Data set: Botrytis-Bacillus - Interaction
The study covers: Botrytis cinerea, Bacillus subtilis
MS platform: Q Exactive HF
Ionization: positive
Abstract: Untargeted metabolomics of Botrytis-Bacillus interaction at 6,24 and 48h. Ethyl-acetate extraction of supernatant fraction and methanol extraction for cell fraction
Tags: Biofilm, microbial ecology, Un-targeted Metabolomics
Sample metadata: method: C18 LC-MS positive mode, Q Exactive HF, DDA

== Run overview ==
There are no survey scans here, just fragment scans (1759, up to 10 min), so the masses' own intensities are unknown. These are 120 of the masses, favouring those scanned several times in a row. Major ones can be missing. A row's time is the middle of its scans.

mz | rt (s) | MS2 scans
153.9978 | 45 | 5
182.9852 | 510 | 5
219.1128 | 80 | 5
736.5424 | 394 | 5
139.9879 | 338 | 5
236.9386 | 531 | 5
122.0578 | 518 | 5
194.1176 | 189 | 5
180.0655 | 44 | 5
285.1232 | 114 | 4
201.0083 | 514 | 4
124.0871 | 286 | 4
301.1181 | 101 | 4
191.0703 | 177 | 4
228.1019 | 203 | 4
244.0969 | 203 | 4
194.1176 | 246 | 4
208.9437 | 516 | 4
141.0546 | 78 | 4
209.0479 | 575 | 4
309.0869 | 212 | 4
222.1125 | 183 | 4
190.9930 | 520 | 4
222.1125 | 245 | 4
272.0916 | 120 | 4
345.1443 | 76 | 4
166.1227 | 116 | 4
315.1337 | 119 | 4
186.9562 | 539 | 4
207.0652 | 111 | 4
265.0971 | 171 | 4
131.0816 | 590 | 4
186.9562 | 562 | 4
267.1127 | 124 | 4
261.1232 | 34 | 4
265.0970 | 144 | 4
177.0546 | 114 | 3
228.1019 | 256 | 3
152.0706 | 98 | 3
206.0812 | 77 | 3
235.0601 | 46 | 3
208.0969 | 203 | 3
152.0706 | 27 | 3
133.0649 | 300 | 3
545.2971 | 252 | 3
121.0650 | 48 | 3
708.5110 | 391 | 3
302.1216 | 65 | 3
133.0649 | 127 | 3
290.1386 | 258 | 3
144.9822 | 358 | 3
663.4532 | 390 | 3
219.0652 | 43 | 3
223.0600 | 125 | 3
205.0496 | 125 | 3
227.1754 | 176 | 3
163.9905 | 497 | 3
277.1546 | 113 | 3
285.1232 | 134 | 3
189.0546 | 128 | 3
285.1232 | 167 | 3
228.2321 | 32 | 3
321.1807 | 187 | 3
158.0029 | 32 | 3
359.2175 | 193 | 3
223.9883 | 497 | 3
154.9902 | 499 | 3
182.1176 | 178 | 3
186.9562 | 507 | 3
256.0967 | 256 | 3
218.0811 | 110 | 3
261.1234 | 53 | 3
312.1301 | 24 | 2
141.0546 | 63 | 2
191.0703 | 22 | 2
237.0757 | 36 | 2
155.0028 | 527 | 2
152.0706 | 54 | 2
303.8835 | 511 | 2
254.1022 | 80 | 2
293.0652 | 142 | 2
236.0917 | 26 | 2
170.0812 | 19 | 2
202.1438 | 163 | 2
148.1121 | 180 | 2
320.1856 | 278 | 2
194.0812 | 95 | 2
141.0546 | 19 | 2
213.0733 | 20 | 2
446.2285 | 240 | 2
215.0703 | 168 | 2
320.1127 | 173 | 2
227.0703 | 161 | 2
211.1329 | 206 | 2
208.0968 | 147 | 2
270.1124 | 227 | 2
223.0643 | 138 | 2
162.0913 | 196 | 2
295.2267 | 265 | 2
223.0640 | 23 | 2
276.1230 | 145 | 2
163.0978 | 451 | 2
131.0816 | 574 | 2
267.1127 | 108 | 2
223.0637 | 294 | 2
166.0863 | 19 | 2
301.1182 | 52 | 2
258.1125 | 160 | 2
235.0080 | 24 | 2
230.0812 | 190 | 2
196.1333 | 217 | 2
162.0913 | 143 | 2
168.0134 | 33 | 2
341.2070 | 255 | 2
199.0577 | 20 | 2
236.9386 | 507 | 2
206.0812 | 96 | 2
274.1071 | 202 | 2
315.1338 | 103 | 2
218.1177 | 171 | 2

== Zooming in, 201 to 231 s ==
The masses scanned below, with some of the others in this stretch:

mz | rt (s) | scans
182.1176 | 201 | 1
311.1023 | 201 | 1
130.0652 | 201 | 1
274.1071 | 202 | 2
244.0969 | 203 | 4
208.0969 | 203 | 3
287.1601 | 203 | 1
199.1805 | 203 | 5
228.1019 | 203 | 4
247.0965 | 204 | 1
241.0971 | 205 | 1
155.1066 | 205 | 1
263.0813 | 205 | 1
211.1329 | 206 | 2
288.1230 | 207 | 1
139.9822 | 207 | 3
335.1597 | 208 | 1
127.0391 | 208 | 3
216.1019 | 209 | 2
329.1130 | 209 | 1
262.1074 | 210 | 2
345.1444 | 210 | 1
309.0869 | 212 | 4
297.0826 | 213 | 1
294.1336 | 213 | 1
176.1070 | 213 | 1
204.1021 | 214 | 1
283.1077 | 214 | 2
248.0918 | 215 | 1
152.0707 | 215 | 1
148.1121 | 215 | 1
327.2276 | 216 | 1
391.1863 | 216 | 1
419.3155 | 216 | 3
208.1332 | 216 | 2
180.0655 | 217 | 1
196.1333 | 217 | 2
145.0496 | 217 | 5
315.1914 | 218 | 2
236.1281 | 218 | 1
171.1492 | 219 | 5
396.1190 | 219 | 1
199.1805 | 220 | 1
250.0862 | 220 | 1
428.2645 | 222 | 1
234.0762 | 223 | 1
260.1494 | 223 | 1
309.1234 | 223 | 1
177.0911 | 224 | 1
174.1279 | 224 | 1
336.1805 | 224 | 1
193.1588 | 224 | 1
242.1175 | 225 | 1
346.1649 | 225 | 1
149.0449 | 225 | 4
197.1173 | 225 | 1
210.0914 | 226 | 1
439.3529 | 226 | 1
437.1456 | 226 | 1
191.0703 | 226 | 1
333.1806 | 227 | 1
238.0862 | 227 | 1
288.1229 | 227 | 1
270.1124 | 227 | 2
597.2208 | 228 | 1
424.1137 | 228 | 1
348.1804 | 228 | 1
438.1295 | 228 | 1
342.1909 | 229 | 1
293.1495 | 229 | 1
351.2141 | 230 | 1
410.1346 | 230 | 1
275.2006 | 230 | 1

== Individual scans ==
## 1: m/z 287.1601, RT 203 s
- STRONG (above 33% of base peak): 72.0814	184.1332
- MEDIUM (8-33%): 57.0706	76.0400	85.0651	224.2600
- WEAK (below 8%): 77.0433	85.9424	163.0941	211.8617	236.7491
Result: Likely formula C13H22N2O5 ([M+H]+, ion C13H23N2O5+). Class: Carboxylic acids and derivatives.
Annotated peaks:
184.1332 C10H18NO2+
85.0651 C5H9O+
76.0400 C2H6NO2+
72.0814 C4H10N+
57.0706 C4H9+

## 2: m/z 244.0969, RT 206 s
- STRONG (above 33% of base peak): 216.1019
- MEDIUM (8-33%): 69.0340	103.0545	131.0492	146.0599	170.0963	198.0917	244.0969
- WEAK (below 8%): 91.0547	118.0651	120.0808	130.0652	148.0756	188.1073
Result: Ion formula C14H14NO3+; adduct and structure open.
Annotated peaks:
244.0969 C14H14NO3+ (precursor)
216.1019 C13H14NO2+ loss of CO
198.0917 C13H12NO+ loss of CH2O2
188.1073 C12H14NO+ loss of C2O2
170.0963 C12H12N+ loss of C2H2O3
148.0756 C9H10NO+ loss of C5H4O2
146.0599 C9H8NO+ loss of C5H6O2
131.0492 C9H7O+
130.0652 C9H8N+
120.0808 C8H10N+
118.0651 C8H8N+
103.0545 C8H7+
91.0547 C7H7+
69.0340 C4H5O+

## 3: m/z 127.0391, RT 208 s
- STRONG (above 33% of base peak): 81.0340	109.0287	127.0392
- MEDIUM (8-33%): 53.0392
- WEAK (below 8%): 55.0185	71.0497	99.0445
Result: Ion formula C6H7O3+; adduct and structure open.
Annotated peaks:
127.0392 C6H7O3+ (precursor)
109.0287 C6H5O2+ loss of H2O
81.0340 C5H5O+ loss of CH2O2
53.0392 C4H5+ loss of C2H2O3

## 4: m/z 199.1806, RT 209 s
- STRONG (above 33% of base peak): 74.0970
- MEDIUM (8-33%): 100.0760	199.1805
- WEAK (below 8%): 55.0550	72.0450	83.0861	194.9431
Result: Likely formula C11H22N2O ([M+H]+, ion C11H23N2O+). Class: Organic carbonic acids and derivatives.
Annotated peaks:
199.1805 C11H23N2O+ (precursor)
100.0760 C5H10NO+ loss of C6H13N
74.0970 C4H12N+
72.0450 C3H6NO+
Candidates for C11H22N2O [M+H]+, with the chance of each:
3-cyclohexyl-1,1-diethylurea, CCN(CC)C(=O)NC1CCCCC1 (0.20)
none of these (0.80)

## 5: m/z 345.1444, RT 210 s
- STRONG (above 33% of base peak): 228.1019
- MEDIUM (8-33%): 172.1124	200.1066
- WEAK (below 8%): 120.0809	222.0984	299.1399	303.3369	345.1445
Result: Likely formula C18H20N2O5 ([M+H]+, ion C18H21N2O5+).
Annotated peaks:
345.1445 C18H21N2O5+ (precursor)
299.1399 C17H19N2O3+ loss of CH2O2
228.1019 C14H14NO2+
200.1066 C13H14NO+
172.1124 C12H14N+

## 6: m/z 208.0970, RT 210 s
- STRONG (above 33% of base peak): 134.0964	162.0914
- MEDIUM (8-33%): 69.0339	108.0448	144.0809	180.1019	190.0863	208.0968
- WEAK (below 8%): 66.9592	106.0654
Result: Ion formula C11H14NO3+; adduct and structure open.
Annotated peaks:
208.0968 C11H14NO3+ (precursor)
190.0863 C11H12NO2+ loss of H2O
180.1019 C10H14NO2+ loss of CO
162.0914 C10H12NO+ loss of CH2O2
144.0809 C10H10N+ loss of CH2O2 + H2O
134.0964 C9H12N+ loss of C2H2O3
108.0448 C6H6NO+
106.0654 C7H8N+
69.0339 C4H5O+
Candidates for C11H13NO3 [M+H]+, with the chance of each:
CC(C)C1C(=O)OCc2ccc(C=O)n21 (0.13)
none of these (0.87)

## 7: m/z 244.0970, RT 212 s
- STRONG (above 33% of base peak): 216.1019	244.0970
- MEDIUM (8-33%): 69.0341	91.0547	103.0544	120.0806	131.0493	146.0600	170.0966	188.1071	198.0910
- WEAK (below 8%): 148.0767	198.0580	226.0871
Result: Ion formula C14H14NO3+; adduct and structure open.
Annotated peaks:
244.0970 C14H14NO3+ (precursor)
226.0871 C14H12NO2+ loss of H2O
216.1019 C13H14NO2+ loss of CO
198.0910 C13H12NO+ loss of CH2O2
188.1071 C12H14NO+ loss of C2O2
170.0966 C12H12N+ loss of C2H2O3
148.0767 C9H10NO+ loss of C5H4O2
146.0600 C9H8NO+ loss of C5H6O2
131.0493 C9H7O+
120.0806 C8H10N+
103.0544 C8H7+
91.0547 C7H7+
69.0341 C4H5O+

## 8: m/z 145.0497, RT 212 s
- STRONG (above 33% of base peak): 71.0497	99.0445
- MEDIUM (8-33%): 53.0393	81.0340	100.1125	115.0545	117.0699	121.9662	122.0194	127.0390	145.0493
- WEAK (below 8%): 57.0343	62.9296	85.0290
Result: Ion formula C6H9O4+; adduct and structure open. May be an in-source fragment.
Annotated peaks:
145.0493 C6H9O4+ (precursor)
127.0390 C6H7O3+ loss of H2O
99.0445 C5H7O2+ loss of CH2O2
85.0290 C4H5O2+ loss of C2H4O2
81.0340 C5H5O+ loss of CH2O2 + H2O
71.0497 C4H7O+ loss of C2H2O3
57.0343 C3H5O+ loss of C3H4O3
53.0393 C4H5+ loss of C2H4O4

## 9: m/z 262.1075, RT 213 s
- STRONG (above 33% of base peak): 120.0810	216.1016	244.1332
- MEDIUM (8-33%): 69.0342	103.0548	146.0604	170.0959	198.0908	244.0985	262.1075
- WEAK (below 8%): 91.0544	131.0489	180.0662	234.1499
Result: Ion formula C14H16NO4+; adduct and structure open.
Annotated peaks:
262.1075 C14H16NO4+ (precursor)
216.1016 C13H14NO2+ loss of CH2O2
198.0908 C13H12NO+ loss of CH2O2 + H2O
180.0662 C9H10NO3+ loss of C5H6O
170.0959 C12H12N+ loss of C2H4O4
146.0604 C9H8NO+
131.0489 C9H7O+
120.0810 C8H10N+
103.0548 C8H7+
91.0544 C7H7+
69.0342 C4H5O+
Candidates for C14H15NO4 [M+H]+, with the chance of each:
CC1CC(=O)N(C(Cc2ccccc2)C(=O)O)C1=O (0.23)
none of these (0.77)

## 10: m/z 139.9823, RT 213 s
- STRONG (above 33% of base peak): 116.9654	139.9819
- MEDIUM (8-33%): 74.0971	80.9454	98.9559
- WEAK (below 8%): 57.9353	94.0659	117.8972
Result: Likely inorganic or metal-containing ion.

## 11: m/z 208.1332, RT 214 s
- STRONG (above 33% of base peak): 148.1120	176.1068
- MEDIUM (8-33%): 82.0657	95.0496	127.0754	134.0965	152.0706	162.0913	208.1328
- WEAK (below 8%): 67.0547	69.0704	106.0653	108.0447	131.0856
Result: Ion formula C12H18NO2+; adduct and structure open.
Annotated peaks:
208.1328 C12H18NO2+ (precursor)
176.1068 C11H14NO+ loss of CH4O
162.0913 C10H12NO+ loss of C2H6O
152.0706 C8H10NO2+ loss of C4H8
148.1120 C10H14N+ loss of C2H4O2
134.0965 C9H12N+ loss of C3H6O2
131.0856 C10H11+ loss of C2H7NO2
127.0754 C7H11O2+ loss of C5H7N
108.0447 C6H6NO+
106.0653 C7H8N+
95.0496 C6H7O+
82.0657 C5H8N+
69.0704 C5H9+
67.0547 C5H7+

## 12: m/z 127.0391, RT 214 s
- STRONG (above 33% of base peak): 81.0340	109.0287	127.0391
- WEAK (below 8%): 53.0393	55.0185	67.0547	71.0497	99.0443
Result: Ion formula C6H7O3+; adduct and structure open.
Annotated peaks:
127.0391 C6H7O3+ (precursor)
109.0287 C6H5O2+ loss of H2O
81.0340 C5H5O+ loss of CH2O2
53.0393 C4H5+ loss of C2H2O3

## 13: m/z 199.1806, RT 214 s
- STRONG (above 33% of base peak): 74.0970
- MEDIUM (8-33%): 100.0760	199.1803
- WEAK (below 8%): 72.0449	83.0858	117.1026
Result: Likely formula C11H22N2O ([M+H]+, ion C11H23N2O+). Class: Organic carbonic acids and derivatives.
Annotated peaks:
199.1803 C11H23N2O+ (precursor)
100.0760 C5H10NO+ loss of C6H13N
83.0858 C6H11+
74.0970 C4H12N+
72.0449 C3H6NO+
Candidates for C11H22N2O [M+H]+, with the chance of each:
3-cyclohexyl-1,1-diethylurea, CCN(CC)C(=O)NC1CCCCC1 (0.20)
none of these (0.80)

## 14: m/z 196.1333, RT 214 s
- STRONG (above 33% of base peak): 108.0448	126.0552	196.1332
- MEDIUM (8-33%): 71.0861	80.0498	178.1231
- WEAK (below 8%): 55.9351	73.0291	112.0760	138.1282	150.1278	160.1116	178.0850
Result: Ion formula C11H18NO2+; adduct and structure open.
Annotated peaks:
196.1332 C11H18NO2+ (precursor)
178.1231 C11H16NO+ loss of H2O
160.1116 C11H14N+ loss of 2 H2O
150.1278 C10H16N+ loss of CH2O2
138.1282 C9H16N+ loss of C2H2O2
126.0552 C6H8NO2+ loss of C5H10
112.0760 C6H10NO+ loss of C5H8O
108.0448 C6H6NO+ loss of C5H12O
80.0498 C5H6N+
73.0291 C3H5O2+
71.0861 C5H11+

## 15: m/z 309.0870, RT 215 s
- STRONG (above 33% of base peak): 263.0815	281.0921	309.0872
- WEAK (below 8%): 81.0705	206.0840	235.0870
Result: Ion formula C17H13N2O4+; adduct and structure open.
Annotated peaks:
309.0872 C17H13N2O4+ (precursor)
281.0921 C16H13N2O3+ loss of CO
263.0815 C16H11N2O2+ loss of CH2O2

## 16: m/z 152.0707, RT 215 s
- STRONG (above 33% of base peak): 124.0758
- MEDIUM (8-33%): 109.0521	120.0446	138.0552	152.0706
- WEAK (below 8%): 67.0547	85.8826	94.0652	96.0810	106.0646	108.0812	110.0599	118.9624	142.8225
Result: Ion formula C8H10NO2+; adduct and structure open.
Annotated peaks:
152.0706 C8H10NO2+ (precursor)
138.0552 C7H8NO2+ loss of CH2
124.0758 C7H10NO+ loss of CO
120.0446 C7H6NO+ loss of CH4O
110.0599 C6H8NO+ loss of C2H2O

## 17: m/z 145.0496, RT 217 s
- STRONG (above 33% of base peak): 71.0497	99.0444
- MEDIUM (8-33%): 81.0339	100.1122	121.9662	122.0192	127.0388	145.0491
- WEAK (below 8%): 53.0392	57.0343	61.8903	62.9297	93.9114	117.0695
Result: Ion formula C6H9O4+; adduct and structure open. May be an in-source fragment.
Annotated peaks:
145.0491 C6H9O4+ (precursor)
127.0388 C6H7O3+ loss of H2O
99.0444 C5H7O2+ loss of CH2O2
81.0339 C5H5O+ loss of CH2O2 + H2O
71.0497 C4H7O+ loss of C2H2O3
57.0343 C3H5O+ loss of C3H4O3
53.0392 C4H5+ loss of C2H4O4

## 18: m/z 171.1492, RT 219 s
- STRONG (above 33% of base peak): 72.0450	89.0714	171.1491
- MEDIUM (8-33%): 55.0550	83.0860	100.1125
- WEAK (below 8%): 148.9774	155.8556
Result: Likely formula C9H18N2O ([M+H]+, ion C9H19N2O+).
Annotated peaks:
171.1491 C9H19N2O+ (precursor)
100.1125 C6H14N+ loss of C3H5NO
89.0714 C3H9N2O+ loss of C6H10
83.0860 C6H11+ loss of C3H8N2O
72.0450 C3H6NO+ loss of C6H13N
55.0550 C4H7+
Candidates for C9H18N2O [M+H]+, with the chance of each:
3-Cyclohexyl-1,1-dimethylurea, CN(C)C(=O)NC1CCCCC1 (0.28)
none of these (0.72)

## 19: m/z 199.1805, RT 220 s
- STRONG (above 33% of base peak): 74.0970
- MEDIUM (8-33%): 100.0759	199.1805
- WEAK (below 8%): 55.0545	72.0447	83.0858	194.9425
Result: Likely formula C11H22N2O ([M+H]+, ion C11H23N2O+). Class: Organic carbonic acids and derivatives.
Annotated peaks:
199.1805 C11H23N2O+ (precursor)
100.0759 C5H10NO+ loss of C6H13N
83.0858 C6H11+
74.0970 C4H12N+
72.0447 C3H6NO+
Candidates for C11H22N2O [M+H]+, with the chance of each:
3-cyclohexyl-1,1-diethylurea, CCN(CC)C(=O)NC1CCCCC1 (0.20)
none of these (0.80)

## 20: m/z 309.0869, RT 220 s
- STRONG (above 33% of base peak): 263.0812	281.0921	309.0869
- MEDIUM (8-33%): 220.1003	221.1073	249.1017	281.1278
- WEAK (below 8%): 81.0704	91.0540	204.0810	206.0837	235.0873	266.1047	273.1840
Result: Ion formula C17H13N2O4+; adduct and structure open. Class: Harmala alkaloids.
Annotated peaks:
309.0869 C17H13N2O4+ (precursor)
281.0921 C16H13N2O3+ loss of CO
263.0812 C16H11N2O2+ loss of CH2O2
235.0873 C15H11N2O+ loss of C2H2O3
221.1073 C15H13N2+ loss of C2O4
220.1003 C15H12N2+•
204.0810 C15H10N+

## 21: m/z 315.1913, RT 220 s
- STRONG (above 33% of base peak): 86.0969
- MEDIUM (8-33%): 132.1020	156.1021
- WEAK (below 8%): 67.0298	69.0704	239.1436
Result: Likely formula C15H26N2O5 ([M+H]+, ion C15H27N2O5+). Class: Carboxylic acids and derivatives.
Annotated peaks:
156.1021 C8H14NO2+
132.1020 C6H14NO2+
86.0969 C5H12N+
69.0704 C5H9+

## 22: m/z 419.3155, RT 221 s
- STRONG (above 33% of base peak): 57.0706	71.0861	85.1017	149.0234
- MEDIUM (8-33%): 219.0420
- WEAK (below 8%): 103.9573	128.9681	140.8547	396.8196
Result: Likely formula C26H42O4 ([M+H]+, ion C26H43O4+). Class: Benzene and substituted derivatives.
Annotated peaks:
149.0234 C8H5O3+
85.1017 C6H13+
71.0861 C5H11+
57.0706 C4H9+

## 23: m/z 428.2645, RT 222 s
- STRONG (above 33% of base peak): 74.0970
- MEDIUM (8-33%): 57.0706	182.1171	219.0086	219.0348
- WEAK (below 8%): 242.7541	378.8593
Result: Tentative composition C22H38NO7+.
Annotated peaks:
182.1171 C10H16NO2+
74.0970 C4H12N+
57.0706 C4H9+

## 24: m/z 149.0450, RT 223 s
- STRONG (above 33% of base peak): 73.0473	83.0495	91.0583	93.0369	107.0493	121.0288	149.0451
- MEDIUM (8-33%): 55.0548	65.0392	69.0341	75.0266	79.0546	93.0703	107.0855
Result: Tentative composition C5H9O5+. Much of the strong signal is not assigned to this ion.

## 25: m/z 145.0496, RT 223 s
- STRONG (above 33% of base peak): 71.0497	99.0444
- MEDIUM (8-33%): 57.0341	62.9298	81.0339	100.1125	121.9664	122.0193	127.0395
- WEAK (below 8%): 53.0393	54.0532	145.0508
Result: Ion formula C6H9O4+; adduct and structure open. May be an in-source fragment.
Annotated peaks:
145.0508 C6H9O4+ (precursor)
127.0395 C6H7O3+ loss of H2O
99.0444 C5H7O2+ loss of CH2O2
81.0339 C5H5O+ loss of CH2O2 + H2O
71.0497 C4H7O+ loss of C2H2O3
57.0341 C3H5O+ loss of C3H4O3
53.0393 C4H5+ loss of C2H4O4

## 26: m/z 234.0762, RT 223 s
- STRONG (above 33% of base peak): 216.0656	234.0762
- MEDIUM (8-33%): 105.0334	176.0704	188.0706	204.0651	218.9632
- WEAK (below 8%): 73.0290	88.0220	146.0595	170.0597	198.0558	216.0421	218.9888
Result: Likely formula C12H11NO4 ([M+H]+, ion C12H12NO4+).
Annotated peaks:
234.0762 C12H12NO4+ (precursor)
216.0656 C12H10NO3+ loss of H2O
204.0651 C11H10NO3+ loss of CH2O
198.0558 C12H8NO2+ loss of 2 H2O
188.0706 C11H10NO2+ loss of CH2O2
176.0704 C10H10NO2+ loss of C2H2O2
170.0597 C11H8NO+ loss of CH2O2 + H2O
146.0595 C9H8NO+ loss of C3H4O3
105.0334 C7H5O+
73.0290 C3H5O2+

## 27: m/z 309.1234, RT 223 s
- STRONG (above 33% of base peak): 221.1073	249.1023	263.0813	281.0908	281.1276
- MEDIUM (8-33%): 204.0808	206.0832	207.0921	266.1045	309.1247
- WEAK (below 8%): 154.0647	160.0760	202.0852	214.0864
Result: Likely formula C18H16N2O3 ([M+H]+, ion C18H17N2O3+).
Annotated peaks:
309.1247 C18H17N2O3+ (precursor)
263.0813 C16H11N2O2+ loss of C2H6O
249.1023 C16H13N2O+ loss of C2H4O2
221.1073 C15H13N2+ loss of C3H4O3
214.0864 C13H12NO2+ loss of C5H5NO
207.0921 C14H11N2+
206.0832 C14H10N2+•
204.0808 C15H10N+
160.0760 C10H10NO+
154.0647 C11H8N+

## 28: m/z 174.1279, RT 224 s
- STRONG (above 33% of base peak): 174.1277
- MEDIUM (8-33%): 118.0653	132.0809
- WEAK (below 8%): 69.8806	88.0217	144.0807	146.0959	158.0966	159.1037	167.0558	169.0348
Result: Tentatively 2,2,4-Trimethyl-1,2-dihydroquinoline, CC1=CC(C)(C)Nc2ccccc21 (C12H15N, [M+H]+). Class: Quinolines and derivatives.
Annotated peaks:
174.1277 C12H16N+ (precursor)
159.1037 C11H13N+•
158.0966 C11H12N+ loss of CH4
146.0959 C10H12N+ loss of C2H4
144.0807 C10H10N+ loss of C2H6
132.0809 C9H10N+ loss of C3H6
118.0653 C8H8N+ loss of C4H8
Candidates for C12H15N [M+H]+, with the chance of each:
2,2,4-Trimethyl-1,2-dihydroquinoline, CC1=CC(C)(C)Nc2ccccc21 (0.65)
none of these (0.35)

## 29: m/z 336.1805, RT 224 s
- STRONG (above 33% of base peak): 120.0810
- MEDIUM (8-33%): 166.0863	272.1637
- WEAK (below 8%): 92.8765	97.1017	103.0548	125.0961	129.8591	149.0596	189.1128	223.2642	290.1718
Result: Likely formula C18H25NO5 ([M+H]+, ion C18H26NO5+).
Annotated peaks:
166.0863 C9H12NO2+
125.0961 C8H13O+
120.0810 C8H10N+
97.1017 C7H13+
Candidates for C18H25NO5 [M+H]+, with the chance of each:
9-[[(1S)-1-carboxy-2-phenylethyl]amino]-9-oxononanoic acid, O=C(O)CCCCCCCC(=O)NC(Cc1ccccc1)C(=O)O (in silico) (0.21)
none of these (0.79)

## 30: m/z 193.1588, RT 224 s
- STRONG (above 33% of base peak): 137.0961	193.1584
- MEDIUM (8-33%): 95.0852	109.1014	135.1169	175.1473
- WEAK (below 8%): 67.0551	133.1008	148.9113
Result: Likely formula C13H20O ([M+H]+, ion C13H21O+).
Annotated peaks:
193.1584 C13H21O+ (precursor)
137.0961 C9H13O+ loss of C4H8
135.1169 C10H15+ loss of C3H6O
133.1008 C10H13+ loss of C3H8O
109.1014 C8H13+ loss of C5H8O
95.0852 C7H11+ loss of C6H10O
67.0551 C5H7+
Candidates for C13H20O [M+H]+, with the chance of each:
Ionone, CC(=O)C=CC1C(C)=CCCC1(C)C (0.42)
3,5,5-trimethyl-6-(2-methylprop-1-enyl)cyclohex-3-en-1-one, CC(C)=CC1C(=O)CC(C)=CC1(C)C (0.04)
none of these (0.54)

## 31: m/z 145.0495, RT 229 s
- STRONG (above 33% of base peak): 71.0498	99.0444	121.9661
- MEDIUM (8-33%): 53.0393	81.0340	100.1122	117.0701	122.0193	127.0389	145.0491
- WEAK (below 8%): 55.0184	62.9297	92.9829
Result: Ion formula C6H9O4+; adduct and structure open. May be an in-source fragment.
Annotated peaks:
145.0491 C6H9O4+ (precursor)
127.0389 C6H7O3+ loss of H2O
99.0444 C5H7O2+ loss of CH2O2
81.0340 C5H5O+ loss of CH2O2 + H2O
71.0498 C4H7O+ loss of C2H2O3
55.0184 C3H3O+ loss of C3H6O3
53.0393 C4H5+ loss of C2H4O4

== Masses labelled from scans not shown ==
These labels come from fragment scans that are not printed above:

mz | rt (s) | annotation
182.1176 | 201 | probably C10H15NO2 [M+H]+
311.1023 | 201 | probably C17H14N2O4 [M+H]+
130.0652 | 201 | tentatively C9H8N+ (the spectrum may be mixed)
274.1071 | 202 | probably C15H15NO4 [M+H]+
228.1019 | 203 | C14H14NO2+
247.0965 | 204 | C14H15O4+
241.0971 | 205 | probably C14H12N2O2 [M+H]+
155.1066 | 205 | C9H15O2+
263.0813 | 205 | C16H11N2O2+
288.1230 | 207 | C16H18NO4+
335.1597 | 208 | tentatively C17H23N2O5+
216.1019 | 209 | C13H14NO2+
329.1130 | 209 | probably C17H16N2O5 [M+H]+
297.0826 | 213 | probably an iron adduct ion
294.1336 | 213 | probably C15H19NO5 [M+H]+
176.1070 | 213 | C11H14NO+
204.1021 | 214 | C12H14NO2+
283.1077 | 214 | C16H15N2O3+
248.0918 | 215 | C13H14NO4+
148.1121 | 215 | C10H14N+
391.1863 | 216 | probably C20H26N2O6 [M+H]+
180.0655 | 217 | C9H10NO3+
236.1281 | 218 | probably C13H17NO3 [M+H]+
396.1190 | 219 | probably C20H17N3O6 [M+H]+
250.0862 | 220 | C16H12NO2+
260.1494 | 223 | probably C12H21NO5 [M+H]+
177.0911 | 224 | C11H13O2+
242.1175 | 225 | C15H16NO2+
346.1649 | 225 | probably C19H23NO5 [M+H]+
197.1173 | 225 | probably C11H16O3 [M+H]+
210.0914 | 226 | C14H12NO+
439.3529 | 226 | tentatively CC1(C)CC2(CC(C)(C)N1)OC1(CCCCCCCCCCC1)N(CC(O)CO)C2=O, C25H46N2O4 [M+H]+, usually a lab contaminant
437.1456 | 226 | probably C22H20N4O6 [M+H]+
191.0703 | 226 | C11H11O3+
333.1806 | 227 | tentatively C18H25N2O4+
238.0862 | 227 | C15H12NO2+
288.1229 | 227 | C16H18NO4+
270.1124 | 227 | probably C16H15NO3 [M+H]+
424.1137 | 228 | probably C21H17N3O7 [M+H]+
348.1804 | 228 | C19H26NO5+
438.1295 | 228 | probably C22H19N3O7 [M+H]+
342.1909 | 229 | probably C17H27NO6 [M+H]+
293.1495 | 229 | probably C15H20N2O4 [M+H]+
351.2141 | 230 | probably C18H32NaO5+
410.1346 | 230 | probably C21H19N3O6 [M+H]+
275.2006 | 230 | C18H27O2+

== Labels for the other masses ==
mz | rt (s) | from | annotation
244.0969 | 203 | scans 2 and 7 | C14H14NO3+
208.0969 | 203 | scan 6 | C11H14NO3+
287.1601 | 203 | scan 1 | probably C13H22N2O5 [M+H]+
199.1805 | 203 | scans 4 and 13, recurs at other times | probably C11H22N2O [M+H]+ (perhaps background, or a peak's tail)
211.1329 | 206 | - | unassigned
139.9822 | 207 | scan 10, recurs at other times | probably an inorganic or metal-containing ion (perhaps background, or a peak's tail)
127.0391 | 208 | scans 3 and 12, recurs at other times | C6H7O3+ (perhaps background, or a peak's tail)
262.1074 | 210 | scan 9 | C14H16NO4+
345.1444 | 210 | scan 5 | probably C18H20N2O5 [M+H]+
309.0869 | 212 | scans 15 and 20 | C17H13N2O4+
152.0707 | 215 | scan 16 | C8H10NO2+
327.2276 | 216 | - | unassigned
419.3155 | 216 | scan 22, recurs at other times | probably C26H42O4 [M+H]+ (perhaps background, or a peak's tail)
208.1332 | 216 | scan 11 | C12H18NO2+
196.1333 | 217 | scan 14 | C11H18NO2+
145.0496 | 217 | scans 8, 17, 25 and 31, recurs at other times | C6H9O4+ (perhaps background, or a peak's tail)
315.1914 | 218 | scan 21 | probably C15H26N2O5 [M+H]+
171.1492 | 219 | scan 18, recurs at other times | probably C9H18N2O [M+H]+ (perhaps background, or a peak's tail)
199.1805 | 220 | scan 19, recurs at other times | probably C11H22N2O [M+H]+ (perhaps background, or a peak's tail)
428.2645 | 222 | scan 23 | tentatively C22H38NO7+
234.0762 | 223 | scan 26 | probably C12H11NO4 [M+H]+
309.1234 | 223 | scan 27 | probably C18H16N2O3 [M+H]+
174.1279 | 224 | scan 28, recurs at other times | tentatively 2,2,4-Trimethyl-1,2-dihydroquinoline, C12H15N [M+H]+, usually a lab contaminant (perhaps background, or a peak's tail)
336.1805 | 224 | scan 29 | probably C18H25NO5 [M+H]+
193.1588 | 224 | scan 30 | probably C13H20O [M+H]+
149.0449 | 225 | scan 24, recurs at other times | tentatively C5H9O5+ (the spectrum may be mixed) (perhaps background, or a peak's tail)
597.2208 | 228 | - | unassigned